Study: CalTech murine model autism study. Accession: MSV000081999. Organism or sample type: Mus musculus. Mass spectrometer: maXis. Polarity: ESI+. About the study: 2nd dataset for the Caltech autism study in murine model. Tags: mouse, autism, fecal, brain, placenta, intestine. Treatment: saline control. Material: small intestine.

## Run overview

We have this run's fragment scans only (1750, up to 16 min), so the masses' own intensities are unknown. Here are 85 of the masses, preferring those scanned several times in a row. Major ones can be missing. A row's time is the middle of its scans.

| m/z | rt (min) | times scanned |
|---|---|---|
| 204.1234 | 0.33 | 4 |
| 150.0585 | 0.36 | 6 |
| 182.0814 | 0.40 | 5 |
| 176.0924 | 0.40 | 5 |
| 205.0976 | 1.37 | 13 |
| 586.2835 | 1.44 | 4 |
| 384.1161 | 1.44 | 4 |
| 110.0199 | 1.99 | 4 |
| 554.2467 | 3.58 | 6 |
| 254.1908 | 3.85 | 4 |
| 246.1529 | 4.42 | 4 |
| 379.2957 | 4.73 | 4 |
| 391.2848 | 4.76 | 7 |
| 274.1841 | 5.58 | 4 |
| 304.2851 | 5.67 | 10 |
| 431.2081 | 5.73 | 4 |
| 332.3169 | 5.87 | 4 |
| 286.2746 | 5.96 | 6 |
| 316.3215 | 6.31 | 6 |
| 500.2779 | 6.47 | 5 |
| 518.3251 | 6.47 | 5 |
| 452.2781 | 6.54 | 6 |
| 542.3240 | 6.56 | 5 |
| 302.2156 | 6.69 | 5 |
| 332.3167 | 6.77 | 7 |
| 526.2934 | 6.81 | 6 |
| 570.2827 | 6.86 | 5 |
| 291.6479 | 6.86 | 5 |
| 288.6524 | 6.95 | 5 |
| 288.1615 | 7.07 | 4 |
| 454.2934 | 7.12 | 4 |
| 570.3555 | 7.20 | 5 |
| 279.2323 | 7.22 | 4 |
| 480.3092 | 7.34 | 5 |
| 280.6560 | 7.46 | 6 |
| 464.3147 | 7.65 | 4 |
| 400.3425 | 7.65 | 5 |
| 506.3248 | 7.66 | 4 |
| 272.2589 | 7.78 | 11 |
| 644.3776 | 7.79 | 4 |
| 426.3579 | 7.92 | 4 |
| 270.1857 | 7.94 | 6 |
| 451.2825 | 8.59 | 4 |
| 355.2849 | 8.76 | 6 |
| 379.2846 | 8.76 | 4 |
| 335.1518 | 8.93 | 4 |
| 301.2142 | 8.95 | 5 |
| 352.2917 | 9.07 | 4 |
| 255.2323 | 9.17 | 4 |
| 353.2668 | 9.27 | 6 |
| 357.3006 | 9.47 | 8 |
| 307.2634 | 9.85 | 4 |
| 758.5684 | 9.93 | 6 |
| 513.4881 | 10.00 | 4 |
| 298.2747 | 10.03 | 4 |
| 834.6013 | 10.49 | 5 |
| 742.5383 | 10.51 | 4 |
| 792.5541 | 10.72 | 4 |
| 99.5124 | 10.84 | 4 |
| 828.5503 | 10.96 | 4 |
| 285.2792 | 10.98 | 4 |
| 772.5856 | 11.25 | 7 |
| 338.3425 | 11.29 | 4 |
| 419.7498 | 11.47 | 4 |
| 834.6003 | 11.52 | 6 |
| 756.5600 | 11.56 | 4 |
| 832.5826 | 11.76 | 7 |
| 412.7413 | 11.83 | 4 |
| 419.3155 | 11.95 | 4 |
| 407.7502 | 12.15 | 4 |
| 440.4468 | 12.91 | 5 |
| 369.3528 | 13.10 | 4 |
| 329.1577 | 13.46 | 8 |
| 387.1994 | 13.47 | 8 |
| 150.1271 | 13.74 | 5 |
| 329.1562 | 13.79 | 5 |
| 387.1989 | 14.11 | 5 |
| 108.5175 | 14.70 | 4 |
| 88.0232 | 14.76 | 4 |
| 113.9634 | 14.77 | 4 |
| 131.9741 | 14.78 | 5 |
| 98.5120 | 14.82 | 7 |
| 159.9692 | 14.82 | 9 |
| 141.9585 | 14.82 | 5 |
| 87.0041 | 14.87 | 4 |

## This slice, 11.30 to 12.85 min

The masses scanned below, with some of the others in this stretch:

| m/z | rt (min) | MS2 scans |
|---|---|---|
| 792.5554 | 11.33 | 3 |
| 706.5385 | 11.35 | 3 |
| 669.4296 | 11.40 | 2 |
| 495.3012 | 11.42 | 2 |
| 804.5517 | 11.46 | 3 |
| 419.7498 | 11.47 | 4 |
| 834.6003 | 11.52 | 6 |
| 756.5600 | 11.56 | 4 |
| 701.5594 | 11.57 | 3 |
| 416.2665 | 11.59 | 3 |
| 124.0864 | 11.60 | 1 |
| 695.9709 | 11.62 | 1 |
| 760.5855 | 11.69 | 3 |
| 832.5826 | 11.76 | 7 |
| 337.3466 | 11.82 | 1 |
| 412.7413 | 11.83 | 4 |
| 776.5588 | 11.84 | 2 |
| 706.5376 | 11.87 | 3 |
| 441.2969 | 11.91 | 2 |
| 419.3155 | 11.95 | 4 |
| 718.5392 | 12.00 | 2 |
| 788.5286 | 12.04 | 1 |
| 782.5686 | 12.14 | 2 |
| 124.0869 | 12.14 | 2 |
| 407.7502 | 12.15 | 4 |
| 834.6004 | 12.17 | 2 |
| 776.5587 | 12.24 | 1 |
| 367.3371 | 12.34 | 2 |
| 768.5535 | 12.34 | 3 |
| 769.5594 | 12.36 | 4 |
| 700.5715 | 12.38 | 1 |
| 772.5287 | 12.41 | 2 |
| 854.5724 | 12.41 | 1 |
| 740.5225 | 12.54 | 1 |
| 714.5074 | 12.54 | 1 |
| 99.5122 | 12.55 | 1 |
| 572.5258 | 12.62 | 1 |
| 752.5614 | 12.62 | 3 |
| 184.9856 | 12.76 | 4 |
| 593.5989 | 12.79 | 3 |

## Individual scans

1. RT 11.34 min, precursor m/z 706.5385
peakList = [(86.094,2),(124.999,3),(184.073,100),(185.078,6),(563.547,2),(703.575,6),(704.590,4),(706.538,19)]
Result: PC 30:0, C38H76NO8P, [M+H]+; phosphatidylcholine by its class-specific fragments.
Assigned peaks:
- 184.073 C5H15NO4P+
- 706.538 precursor

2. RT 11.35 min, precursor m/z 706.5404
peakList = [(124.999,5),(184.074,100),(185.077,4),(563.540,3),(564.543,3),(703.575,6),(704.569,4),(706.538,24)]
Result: Lipid: PC 30:0 (C38H76NO8P, [M+H]+).
Assigned peaks:
- 184.074 C5H15NO4P+
- 706.538 precursor

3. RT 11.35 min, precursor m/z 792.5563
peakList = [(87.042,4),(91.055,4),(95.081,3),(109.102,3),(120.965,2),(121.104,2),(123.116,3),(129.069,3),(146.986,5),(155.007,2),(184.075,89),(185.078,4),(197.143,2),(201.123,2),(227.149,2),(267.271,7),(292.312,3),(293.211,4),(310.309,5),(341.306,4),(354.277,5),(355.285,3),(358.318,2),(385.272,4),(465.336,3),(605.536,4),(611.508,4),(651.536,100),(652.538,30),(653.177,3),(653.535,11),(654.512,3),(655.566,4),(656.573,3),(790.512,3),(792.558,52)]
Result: Composition C45H79NO8P+; not identified further.
Assigned peaks:
- 184.075 C12H10NO+
- 293.211 C18H29O3+
- 310.309 C20H40NO+
- 354.277 C17H41NO4P+
- 651.536 C43H71O4+
- 655.566 C43H75O4+
- 792.558 precursor

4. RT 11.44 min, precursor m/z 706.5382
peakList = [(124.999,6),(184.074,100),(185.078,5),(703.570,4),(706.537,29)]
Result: phosphatidylcholine; PC 30:0; C38H76NO8P; [M+H]+.
Assigned peaks:
- 124.999 C2H6O4P+
- 184.074 C5H15NO4P+
- 706.537 precursor

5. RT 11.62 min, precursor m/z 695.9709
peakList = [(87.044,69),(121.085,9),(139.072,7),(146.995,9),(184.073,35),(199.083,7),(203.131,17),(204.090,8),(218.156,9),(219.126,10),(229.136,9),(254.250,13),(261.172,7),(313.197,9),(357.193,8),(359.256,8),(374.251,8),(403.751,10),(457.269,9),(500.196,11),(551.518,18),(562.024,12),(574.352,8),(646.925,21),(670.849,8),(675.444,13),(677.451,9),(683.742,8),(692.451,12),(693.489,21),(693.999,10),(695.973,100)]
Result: By mass alone: 121.085 C5H13O3+, 87.044 C4H7O2+.

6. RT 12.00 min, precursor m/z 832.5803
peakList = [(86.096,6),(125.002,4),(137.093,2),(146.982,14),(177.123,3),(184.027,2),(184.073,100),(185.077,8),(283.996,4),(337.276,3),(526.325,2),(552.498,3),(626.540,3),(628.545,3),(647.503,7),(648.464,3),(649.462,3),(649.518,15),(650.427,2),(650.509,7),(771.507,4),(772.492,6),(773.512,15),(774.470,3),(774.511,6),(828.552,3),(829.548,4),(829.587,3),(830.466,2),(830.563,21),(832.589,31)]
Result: Ion C48H83NO8P+, likely [M+H]+ of C48H82NO8P; structure open.
Assigned peaks:
- 86.096 C5H12N+
- 184.073 C5H15NO4P+
- 283.996 C10H7NO7P+
- 773.512 C45H74O8P+
- 832.589 precursor

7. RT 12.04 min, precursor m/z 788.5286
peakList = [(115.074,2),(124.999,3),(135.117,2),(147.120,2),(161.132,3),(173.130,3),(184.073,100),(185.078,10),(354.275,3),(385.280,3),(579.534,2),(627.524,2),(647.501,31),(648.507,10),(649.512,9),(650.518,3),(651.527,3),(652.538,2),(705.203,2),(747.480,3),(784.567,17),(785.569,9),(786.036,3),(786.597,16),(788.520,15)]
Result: Composition C45H75NO8P+; not identified further.
Assigned peaks:
- 184.073 C5H15NO4P+
- 788.520 precursor

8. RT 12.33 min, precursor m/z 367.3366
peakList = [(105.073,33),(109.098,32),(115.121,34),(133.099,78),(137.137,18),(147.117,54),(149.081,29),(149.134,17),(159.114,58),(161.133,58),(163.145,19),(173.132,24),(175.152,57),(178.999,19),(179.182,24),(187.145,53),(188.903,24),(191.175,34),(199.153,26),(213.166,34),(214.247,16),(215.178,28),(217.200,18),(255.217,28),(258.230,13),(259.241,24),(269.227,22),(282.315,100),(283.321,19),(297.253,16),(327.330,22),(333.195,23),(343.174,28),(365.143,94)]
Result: By mass alone: 173.132 C13H17+, 161.133 C12H17+, 147.117 C11H15+.

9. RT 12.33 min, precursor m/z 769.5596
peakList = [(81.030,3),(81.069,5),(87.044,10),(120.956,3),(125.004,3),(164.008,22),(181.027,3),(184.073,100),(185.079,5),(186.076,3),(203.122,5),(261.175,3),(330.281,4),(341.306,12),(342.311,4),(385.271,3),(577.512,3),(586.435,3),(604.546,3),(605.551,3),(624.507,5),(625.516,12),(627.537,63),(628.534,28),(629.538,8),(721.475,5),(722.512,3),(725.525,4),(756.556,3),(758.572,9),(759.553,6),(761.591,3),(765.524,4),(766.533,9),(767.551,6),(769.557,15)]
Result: Composition C43H79NO8P+; not identified further. The selected precursor is its M+1 isotope peak.

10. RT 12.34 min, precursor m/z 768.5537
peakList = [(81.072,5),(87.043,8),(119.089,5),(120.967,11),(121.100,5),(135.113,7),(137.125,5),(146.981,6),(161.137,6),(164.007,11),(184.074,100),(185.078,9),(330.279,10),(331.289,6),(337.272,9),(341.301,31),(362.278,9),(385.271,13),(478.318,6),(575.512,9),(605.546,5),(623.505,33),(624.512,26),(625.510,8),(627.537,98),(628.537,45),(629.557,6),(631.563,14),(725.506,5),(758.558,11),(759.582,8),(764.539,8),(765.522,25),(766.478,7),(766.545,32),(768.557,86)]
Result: Composition C43H79NO8P+; not identified further.

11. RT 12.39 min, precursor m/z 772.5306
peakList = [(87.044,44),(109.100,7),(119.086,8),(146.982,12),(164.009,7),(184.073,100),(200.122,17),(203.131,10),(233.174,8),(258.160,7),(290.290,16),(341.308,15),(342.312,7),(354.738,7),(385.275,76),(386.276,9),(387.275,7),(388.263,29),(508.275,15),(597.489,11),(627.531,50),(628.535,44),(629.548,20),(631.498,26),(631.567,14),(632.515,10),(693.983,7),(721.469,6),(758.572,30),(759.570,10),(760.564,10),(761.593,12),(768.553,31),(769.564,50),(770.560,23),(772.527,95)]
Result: Ion formula probably C45H75NO7P+. This scan alone may not settle the call.
Assigned peaks:
- 87.044 C4H7O2+
- 119.086 C9H11+
- 184.073 C5H15NO4P+
- 233.174 C12H25O4+
- 341.308 C24H39N+•
- 385.275 C25H37O3+
- 597.489 C39H65O4+
- 629.548 C41H73O4+
- 632.515 C39H71NO3P+
- 772.527 precursor

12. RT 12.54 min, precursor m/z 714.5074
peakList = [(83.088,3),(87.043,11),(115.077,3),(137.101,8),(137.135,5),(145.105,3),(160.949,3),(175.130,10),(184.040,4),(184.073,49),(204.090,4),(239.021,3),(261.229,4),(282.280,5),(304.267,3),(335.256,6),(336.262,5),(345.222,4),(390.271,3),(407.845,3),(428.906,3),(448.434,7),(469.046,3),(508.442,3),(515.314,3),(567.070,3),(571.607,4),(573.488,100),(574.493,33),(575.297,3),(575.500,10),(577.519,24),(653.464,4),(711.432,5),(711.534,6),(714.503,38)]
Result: Composition C39H73NO8P+; not identified further.
Assigned peaks:
- 87.043 C4H7O2+
- 184.073 C5H15NO4P+
- 282.280 C18H36NO+
- 573.488 C37H65O4+
- 575.500 C37H67O4+
- 577.519 C37H69O4+
- 714.503 precursor

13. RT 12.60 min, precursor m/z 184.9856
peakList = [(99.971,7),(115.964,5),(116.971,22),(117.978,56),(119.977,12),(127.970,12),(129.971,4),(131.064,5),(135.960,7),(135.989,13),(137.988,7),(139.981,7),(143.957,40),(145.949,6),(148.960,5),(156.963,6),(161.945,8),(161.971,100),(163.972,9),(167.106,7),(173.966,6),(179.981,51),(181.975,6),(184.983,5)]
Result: Likely inorganic or metal-containing ion.

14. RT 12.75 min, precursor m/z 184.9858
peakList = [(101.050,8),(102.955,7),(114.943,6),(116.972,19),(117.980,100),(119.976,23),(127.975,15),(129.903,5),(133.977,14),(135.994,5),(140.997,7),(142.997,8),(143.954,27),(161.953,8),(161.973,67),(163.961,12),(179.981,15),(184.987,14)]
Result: Likely inorganic or metal-containing ion.

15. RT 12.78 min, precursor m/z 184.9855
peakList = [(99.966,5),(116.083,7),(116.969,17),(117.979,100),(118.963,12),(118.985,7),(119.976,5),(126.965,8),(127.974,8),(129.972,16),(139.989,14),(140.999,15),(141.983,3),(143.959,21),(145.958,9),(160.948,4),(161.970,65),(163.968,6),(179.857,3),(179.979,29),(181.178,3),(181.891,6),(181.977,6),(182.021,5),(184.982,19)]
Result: Likely inorganic or metal-containing ion.

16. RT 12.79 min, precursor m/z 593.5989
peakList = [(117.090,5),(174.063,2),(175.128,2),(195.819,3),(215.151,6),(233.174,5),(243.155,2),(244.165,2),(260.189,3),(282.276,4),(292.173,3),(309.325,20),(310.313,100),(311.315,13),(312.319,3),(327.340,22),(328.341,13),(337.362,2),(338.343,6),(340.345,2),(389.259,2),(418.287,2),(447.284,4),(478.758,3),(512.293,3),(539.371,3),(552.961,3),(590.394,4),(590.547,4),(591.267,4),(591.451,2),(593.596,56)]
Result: Composition C38H77N2O2+; not identified further. This scan alone may not settle the call.

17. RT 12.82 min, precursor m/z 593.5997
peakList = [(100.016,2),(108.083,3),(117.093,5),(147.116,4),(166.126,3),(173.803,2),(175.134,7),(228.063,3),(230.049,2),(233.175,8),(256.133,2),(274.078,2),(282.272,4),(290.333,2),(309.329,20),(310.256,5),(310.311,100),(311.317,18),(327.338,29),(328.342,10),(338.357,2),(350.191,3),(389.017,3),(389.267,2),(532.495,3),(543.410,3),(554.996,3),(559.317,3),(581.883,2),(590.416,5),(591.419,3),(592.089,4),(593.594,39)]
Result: [M+H]+ of C38H76N2O2; a weak lead is CCCCCCCCCCCCCCCCCC(=O)NCCNC(=O)CCCCCCCCCCCCCCCCC or something close to it. This scan alone may not settle the call.
Assigned peaks:
- 310.311 C20H40NO+
- 327.338 C20H43N2O+
- 593.594 precursor

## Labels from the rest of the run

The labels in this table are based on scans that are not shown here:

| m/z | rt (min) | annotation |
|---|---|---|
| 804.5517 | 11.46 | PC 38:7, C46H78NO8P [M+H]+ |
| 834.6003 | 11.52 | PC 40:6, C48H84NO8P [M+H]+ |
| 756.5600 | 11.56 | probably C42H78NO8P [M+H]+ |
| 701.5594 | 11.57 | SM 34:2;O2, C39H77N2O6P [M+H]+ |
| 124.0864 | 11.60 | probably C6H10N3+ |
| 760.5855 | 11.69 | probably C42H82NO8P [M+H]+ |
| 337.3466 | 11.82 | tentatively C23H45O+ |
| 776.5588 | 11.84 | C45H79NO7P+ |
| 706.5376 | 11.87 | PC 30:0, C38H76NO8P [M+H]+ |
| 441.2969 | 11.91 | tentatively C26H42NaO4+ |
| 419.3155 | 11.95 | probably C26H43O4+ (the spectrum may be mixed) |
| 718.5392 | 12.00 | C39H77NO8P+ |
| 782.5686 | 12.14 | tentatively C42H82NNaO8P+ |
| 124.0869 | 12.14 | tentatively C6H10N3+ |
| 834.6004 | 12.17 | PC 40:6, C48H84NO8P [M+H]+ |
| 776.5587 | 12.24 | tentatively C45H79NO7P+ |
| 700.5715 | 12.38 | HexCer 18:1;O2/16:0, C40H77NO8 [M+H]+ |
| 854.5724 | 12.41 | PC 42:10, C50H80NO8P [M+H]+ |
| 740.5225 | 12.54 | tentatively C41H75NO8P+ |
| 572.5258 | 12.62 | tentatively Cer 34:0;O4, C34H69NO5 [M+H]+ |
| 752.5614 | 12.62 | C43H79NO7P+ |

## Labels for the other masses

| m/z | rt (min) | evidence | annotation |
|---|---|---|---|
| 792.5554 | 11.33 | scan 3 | C45H79NO8P+ |
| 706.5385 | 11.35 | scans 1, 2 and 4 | PC 30:0, C38H76NO8P [M+H]+ |
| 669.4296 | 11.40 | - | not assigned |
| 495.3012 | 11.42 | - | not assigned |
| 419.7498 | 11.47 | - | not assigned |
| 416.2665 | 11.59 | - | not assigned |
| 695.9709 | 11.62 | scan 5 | not assigned |
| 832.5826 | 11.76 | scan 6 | probably C48H82NO8P [M+H]+ |
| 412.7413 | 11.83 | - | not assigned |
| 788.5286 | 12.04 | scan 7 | C45H75NO8P+ |
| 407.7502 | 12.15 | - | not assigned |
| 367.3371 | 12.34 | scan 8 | not assigned |
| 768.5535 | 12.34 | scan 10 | probably C43H79NO8P+ |
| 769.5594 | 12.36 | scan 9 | perhaps an isotope peak of C43H79NO8P+ |
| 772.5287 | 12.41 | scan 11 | tentatively C45H75NO7P+ |
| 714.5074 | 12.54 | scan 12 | C39H73NO8P+ |
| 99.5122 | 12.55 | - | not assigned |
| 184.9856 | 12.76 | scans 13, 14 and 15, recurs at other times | probably an inorganic or metal-containing ion (perhaps background, or a peak's tail) |
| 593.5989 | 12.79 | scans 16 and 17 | tentatively CCCCCCCCCCCCCCCCCC(=O)NCCNC(=O)CCCCCCCCCCCCCCCCC or an isomer, C38H76N2O2 [M+H]+, usually a lab contaminant |